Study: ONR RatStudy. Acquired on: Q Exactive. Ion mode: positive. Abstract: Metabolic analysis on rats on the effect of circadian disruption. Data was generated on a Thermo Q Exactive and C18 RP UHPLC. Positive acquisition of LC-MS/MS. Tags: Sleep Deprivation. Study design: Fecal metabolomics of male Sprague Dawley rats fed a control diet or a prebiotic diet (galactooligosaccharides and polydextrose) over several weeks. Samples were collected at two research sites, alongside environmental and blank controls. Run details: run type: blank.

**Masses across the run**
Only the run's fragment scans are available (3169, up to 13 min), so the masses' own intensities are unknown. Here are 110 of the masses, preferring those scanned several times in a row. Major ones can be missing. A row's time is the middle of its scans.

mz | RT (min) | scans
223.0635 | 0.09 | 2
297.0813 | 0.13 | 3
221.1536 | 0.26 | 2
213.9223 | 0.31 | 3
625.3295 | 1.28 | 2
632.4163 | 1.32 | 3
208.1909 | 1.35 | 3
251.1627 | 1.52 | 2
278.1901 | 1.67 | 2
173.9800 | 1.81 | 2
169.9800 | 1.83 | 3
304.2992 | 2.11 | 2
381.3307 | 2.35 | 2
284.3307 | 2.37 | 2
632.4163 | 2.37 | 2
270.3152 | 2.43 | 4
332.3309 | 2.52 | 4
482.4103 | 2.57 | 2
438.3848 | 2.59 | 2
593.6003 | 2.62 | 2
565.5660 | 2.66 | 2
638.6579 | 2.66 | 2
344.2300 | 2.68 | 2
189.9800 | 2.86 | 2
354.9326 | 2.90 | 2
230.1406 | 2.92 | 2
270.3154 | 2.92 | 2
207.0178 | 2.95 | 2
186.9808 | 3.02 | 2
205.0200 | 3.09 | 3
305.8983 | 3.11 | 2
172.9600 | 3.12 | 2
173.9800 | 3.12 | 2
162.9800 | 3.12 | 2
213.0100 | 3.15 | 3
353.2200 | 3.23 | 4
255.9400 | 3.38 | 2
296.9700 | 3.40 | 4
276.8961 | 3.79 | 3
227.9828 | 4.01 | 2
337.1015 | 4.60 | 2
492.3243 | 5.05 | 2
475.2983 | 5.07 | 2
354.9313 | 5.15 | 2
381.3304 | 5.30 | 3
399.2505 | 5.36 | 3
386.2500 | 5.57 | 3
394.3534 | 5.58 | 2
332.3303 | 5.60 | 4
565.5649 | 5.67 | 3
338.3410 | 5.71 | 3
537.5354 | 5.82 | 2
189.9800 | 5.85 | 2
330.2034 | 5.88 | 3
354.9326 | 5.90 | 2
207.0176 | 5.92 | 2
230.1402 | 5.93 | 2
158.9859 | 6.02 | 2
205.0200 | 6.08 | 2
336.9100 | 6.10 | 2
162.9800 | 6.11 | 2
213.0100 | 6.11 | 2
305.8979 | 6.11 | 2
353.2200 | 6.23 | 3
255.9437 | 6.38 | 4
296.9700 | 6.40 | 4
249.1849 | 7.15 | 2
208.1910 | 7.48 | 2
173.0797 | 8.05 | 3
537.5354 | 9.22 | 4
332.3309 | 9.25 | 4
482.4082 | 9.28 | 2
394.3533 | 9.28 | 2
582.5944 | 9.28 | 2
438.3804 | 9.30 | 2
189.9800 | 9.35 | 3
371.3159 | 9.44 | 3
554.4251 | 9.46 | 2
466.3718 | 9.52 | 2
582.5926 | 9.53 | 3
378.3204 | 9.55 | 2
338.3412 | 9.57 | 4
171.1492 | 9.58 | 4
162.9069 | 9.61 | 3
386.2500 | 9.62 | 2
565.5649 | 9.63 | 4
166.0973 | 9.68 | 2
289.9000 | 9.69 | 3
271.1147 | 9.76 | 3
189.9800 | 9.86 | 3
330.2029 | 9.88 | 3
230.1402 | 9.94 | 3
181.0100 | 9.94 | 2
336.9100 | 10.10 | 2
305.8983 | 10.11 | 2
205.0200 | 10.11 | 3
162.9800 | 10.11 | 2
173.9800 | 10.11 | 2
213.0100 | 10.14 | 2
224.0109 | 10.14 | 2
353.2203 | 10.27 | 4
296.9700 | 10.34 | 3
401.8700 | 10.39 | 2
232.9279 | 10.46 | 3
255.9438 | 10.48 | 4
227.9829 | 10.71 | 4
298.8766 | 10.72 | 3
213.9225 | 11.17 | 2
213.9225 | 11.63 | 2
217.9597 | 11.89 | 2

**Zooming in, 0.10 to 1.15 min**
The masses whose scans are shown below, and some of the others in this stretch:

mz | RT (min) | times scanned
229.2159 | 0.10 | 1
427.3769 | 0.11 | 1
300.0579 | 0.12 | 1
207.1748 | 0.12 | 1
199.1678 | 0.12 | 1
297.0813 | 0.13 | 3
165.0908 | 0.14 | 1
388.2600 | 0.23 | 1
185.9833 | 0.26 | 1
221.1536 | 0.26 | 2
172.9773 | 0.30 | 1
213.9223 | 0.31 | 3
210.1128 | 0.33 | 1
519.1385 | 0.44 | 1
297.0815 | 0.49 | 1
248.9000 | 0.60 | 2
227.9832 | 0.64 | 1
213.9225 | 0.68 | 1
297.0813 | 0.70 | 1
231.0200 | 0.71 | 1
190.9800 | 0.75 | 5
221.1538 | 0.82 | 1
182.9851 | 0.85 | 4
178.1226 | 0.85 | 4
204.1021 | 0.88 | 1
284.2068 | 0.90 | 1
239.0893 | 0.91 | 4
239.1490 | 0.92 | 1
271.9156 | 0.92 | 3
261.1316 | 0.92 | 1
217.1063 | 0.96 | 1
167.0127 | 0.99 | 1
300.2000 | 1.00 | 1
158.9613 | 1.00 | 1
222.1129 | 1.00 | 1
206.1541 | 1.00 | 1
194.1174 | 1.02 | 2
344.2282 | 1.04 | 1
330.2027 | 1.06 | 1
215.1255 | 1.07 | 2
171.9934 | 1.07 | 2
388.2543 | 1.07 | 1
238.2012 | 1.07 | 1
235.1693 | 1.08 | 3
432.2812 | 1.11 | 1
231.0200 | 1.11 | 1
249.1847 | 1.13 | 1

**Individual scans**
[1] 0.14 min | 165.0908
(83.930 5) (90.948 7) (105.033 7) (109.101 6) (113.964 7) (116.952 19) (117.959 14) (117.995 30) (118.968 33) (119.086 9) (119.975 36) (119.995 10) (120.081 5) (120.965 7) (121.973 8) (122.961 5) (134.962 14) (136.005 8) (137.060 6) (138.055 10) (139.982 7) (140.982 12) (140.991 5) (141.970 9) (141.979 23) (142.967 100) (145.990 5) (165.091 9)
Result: Ion C10H13O2+, likely [M+H]+ of C10H12O2; structure open. Some main peaks are unassigned, so the spectrum may be mixed.

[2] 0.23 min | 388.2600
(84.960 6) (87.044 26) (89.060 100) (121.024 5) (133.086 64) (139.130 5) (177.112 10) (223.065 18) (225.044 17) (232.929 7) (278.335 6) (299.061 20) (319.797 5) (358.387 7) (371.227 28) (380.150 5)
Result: No confident match or formula.

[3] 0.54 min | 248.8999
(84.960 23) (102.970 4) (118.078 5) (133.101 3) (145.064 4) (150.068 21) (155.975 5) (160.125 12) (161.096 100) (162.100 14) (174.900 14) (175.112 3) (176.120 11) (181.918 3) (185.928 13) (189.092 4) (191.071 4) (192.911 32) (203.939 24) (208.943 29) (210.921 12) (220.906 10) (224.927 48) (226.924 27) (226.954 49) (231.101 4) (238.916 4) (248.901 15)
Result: Reads as inorganic or metal-containing ion. Confidence 0.80.

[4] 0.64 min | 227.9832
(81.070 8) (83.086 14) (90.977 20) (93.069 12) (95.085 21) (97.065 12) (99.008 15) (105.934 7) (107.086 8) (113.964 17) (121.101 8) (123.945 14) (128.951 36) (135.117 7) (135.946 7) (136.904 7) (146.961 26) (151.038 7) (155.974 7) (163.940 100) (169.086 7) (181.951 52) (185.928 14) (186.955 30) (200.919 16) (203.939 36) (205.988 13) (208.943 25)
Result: Reads as inorganic or metal-containing ion. Confidence 0.80.

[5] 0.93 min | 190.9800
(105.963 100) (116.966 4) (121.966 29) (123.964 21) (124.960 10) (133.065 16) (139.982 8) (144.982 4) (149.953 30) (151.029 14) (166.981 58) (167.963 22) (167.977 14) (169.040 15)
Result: Reads as inorganic or metal-containing ion. Confidence 0.80.

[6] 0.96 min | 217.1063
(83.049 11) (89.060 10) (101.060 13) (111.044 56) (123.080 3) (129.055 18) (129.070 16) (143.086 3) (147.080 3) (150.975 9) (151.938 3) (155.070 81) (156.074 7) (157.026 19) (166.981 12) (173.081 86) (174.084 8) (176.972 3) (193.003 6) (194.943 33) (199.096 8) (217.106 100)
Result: [M+H]+ of C10H16O5; a weak lead is Lactone G (AA-DEG), O=C1CCCCC(=O)OCCOCCO1 or something close to it. Confidence 0.60.
Ranked candidates for C10H16O5 [M+H]+:
- 30% Lactone G (AA-DEG), O=C1CCCCC(=O)OCCOCCO1
- 70% something else
Assigned peaks:
- m/z 217.106 C10H17O5+ (precursor)
- m/z 199.096 C10H15O4+ (H2O lost)
- m/z 173.081 C8H13O4+ (C2H4O lost)
- m/z 155.070 C8H11O3+ (C2H6O2 lost)
- m/z 129.055 C6H9O3+ (C4H8O2 lost)
- m/z 111.044 C6H7O2+
- m/z 101.060 C5H9O2+
- m/z 89.060 C4H9O2+
- m/z 83.049 C5H7O+

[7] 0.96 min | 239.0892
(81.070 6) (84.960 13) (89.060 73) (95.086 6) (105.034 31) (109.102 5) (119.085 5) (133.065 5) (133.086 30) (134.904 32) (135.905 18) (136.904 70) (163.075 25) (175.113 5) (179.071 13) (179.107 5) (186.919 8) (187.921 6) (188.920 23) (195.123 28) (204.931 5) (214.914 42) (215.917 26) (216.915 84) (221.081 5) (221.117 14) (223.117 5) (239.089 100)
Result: Ion formula C10H16NaO5+; adduct and structure open. Another ion of the same compound would help confirm this. Some main peaks are unassigned, so the spectrum may be mixed.

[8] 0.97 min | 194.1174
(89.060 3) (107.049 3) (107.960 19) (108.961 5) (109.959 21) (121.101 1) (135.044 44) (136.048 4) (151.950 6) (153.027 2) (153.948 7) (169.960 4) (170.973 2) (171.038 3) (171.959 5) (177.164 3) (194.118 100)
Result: Ion formula C11H16NO2+; adduct and structure open.

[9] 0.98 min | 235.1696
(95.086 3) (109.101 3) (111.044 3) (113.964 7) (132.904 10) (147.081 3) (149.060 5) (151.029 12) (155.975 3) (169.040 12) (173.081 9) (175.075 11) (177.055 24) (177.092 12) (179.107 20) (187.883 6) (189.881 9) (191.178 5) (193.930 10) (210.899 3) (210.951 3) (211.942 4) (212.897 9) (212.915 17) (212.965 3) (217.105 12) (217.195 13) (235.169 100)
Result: Ion formula probably C15H23O2+.

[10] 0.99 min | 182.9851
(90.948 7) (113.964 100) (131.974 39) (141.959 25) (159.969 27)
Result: Reads as inorganic or metal-containing ion. Confidence 0.80.

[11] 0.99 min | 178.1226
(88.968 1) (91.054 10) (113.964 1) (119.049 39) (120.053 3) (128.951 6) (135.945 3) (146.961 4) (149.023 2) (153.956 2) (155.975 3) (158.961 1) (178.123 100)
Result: [M]+ of C11H16NO; a weak lead is trimethyl(phenacyl)azanium, C[N+](C)(C)CC(=O)c1ccccc1 or something close to it. Confidence 0.51.
Ranked candidates for C11H16NO [M]+:
- 43% trimethyl(phenacyl)azanium, C[N+](C)(C)CC(=O)c1ccccc1
- 57% something else
Assigned peaks:
- m/z 178.123 C11H16NO+ (precursor)
- m/z 119.049 C8H7O+ (C3H9N lost)
- m/z 91.054 C7H7+ (C4H9NO lost)

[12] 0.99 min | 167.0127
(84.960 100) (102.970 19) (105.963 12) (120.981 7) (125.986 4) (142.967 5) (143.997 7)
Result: Reads as inorganic or metal-containing ion. Confidence 0.80.

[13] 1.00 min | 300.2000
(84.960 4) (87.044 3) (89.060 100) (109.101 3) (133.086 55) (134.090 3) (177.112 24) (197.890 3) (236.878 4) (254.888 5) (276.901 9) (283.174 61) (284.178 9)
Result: Likely Hexaethylene glycol, OCCOCCOCCOCCOCCOCCO (C12H26O7, [M+NH4]+). Confidence 0.76. Class: Organooxygen compounds.
Ranked candidates for C12H26O7 [M+NH4]+:
- 76% Hexaethylene glycol, OCCOCCOCCOCCOCCOCCO
- 24% something else
Assigned peaks:
- m/z 283.174 C12H27O7+ (NH3 lost)
- m/z 133.086 C6H13O3+ (*CCOCCOCCO)
- m/z 89.060 C4H9O2+ (*CCOCCO)

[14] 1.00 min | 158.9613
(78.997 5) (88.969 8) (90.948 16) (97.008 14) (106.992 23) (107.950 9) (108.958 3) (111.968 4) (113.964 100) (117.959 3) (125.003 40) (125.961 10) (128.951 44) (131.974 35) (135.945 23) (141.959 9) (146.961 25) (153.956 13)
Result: Reads as salt cluster ion. Confidence 0.80.

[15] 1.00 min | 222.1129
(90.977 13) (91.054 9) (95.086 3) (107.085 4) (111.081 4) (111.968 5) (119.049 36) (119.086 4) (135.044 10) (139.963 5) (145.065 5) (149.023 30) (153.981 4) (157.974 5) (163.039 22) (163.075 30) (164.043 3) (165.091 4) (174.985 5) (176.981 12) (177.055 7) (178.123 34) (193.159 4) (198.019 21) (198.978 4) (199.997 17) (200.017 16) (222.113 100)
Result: Ion formula probably C12H16NO3+. Confidence 0.69.
Assigned peaks:
- m/z 222.113 C12H16NO3+ (precursor)
- m/z 178.123 C11H16NO+ (CO2 lost)
- m/z 177.055 C10H9O3+ (C2H7N lost)
- m/z 165.091 C10H13O2+ (C2H3NO lost)
- m/z 163.075 C10H11O2+ (C2H5NO lost)
- m/z 163.039 C9H7O3+ (C3H9N lost)
- m/z 149.023 C8H5O3+ (C4H11N lost)
- m/z 145.065 C10H9O+ (C2H7NO2 lost)
- m/z 135.044 C8H7O2+ (C4H9NO lost)
- m/z 119.086 C9H11+
- m/z 119.049 C8H7O+
- m/z 111.081 C7H11O+
- m/z 107.085 C8H11+
- m/z 95.086 C7H11+
- m/z 91.054 C7H7+

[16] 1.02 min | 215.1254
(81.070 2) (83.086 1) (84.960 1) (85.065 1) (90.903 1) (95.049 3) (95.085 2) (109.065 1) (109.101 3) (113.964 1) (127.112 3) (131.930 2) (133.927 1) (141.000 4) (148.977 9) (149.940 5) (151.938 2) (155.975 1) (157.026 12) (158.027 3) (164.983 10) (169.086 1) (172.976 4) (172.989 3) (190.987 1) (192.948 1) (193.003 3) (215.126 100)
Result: Ion formula probably C9H20NaO4+. This spectrum alone may not be enough to confirm it.

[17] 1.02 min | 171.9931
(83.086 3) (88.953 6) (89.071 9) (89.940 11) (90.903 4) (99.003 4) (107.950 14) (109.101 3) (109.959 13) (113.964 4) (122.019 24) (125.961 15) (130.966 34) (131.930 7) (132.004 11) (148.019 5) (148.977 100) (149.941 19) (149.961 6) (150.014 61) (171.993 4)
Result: Reads as inorganic or metal-containing ion. Confidence 0.80.

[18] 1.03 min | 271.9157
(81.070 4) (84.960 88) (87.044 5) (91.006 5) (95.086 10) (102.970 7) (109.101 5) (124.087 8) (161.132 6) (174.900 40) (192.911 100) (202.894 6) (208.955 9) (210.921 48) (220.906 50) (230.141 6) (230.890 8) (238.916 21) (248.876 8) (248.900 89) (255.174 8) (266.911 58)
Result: Reads as inorganic or metal-containing ion. Confidence 0.80.

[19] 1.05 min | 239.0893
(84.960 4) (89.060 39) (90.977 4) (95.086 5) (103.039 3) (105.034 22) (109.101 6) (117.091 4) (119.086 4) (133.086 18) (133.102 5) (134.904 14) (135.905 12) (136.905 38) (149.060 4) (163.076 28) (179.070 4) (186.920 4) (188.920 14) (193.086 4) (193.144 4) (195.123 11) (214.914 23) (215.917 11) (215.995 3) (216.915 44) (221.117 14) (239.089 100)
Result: Ion formula probably C10H16NaO5+. Another ion of the same compound would help confirm this.

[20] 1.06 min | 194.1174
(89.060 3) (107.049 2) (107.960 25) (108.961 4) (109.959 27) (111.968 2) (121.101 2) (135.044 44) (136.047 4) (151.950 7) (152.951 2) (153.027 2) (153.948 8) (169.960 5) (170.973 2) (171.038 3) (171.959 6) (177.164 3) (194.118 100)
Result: Ion formula C11H16NO2+; adduct and structure open.

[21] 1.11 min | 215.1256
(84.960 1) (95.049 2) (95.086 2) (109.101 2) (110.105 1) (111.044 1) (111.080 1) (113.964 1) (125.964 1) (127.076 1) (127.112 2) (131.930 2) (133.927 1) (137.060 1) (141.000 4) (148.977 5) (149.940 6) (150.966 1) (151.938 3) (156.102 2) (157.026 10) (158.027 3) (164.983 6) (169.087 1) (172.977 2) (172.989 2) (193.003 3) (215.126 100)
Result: Unknown.

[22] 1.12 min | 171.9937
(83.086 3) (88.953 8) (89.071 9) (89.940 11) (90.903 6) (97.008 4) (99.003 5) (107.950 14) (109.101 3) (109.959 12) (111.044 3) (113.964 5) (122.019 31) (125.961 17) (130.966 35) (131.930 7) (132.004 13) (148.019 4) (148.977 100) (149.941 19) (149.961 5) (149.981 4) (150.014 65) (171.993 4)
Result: Reads as inorganic or metal-containing ion. Confidence 0.80.

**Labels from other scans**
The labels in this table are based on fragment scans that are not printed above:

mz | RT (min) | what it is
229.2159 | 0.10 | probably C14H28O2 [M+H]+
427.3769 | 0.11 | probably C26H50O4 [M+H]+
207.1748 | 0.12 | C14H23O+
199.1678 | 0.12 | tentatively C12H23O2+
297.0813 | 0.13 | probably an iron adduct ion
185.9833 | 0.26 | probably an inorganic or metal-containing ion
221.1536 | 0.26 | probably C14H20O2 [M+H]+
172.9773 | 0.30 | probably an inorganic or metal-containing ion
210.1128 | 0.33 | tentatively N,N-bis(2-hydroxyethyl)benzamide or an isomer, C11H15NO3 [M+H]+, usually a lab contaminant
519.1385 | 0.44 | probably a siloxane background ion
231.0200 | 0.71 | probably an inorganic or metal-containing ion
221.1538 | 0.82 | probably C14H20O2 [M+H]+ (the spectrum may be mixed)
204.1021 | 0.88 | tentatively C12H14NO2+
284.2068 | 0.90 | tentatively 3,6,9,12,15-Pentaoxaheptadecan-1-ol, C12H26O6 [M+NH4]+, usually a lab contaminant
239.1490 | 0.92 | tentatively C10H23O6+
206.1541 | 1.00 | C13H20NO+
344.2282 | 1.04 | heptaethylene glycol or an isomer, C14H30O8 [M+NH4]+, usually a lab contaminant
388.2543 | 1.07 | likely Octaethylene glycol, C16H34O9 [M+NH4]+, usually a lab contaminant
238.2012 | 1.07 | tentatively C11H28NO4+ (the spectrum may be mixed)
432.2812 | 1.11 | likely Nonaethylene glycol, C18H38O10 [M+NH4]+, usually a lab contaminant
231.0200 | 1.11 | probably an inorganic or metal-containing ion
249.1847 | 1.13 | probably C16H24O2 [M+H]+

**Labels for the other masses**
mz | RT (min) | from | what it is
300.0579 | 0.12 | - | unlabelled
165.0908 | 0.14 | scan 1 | probably C10H12O2 [M+H]+ (the spectrum may be mixed)
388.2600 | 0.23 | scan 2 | unlabelled
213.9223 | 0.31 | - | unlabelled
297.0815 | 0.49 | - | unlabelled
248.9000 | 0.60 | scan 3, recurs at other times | probably an inorganic or metal-containing ion (perhaps background, or a peak's tail)
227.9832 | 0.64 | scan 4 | probably an inorganic or metal-containing ion
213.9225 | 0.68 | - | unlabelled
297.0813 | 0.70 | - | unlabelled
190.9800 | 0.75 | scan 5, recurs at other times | probably an inorganic or metal-containing ion (perhaps background, or a peak's tail)
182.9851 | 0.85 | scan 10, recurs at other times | probably an inorganic or metal-containing ion (perhaps background, or a peak's tail)
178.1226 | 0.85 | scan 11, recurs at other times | tentatively trimethyl(phenacyl)azanium or an isomer, C11H16NO [M]+ (perhaps background, or a peak's tail)
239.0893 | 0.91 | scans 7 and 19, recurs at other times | probably C10H16NaO5+ (the spectrum may be mixed) (perhaps background, or a peak's tail)
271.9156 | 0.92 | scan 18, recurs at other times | probably an inorganic or metal-containing ion (perhaps background, or a peak's tail)
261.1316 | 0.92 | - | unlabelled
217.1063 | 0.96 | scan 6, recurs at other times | tentatively Lactone G (AA-DEG) or an isomer, C10H16O5 [M+H]+, usually a lab contaminant (perhaps background, or a peak's tail)
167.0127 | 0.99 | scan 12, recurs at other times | probably an inorganic or metal-containing ion (perhaps background, or a peak's tail)
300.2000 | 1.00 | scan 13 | likely Hexaethylene glycol, C12H26O7 [M+NH4]+, usually a lab contaminant
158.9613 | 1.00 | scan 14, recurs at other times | probably a salt cluster ion (perhaps background, or a peak's tail)
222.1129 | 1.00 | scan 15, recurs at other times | tentatively C12H16NO3+ (perhaps background, or a peak's tail)
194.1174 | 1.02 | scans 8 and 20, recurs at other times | probably C11H16NO2+ (perhaps background, or a peak's tail)
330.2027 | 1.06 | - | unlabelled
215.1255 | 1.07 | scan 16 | tentatively C9H20NaO4+
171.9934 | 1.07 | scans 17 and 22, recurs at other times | probably an inorganic or metal-containing ion (perhaps background, or a peak's tail)
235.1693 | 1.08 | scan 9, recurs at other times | tentatively C15H23O2+ (perhaps background, or a peak's tail)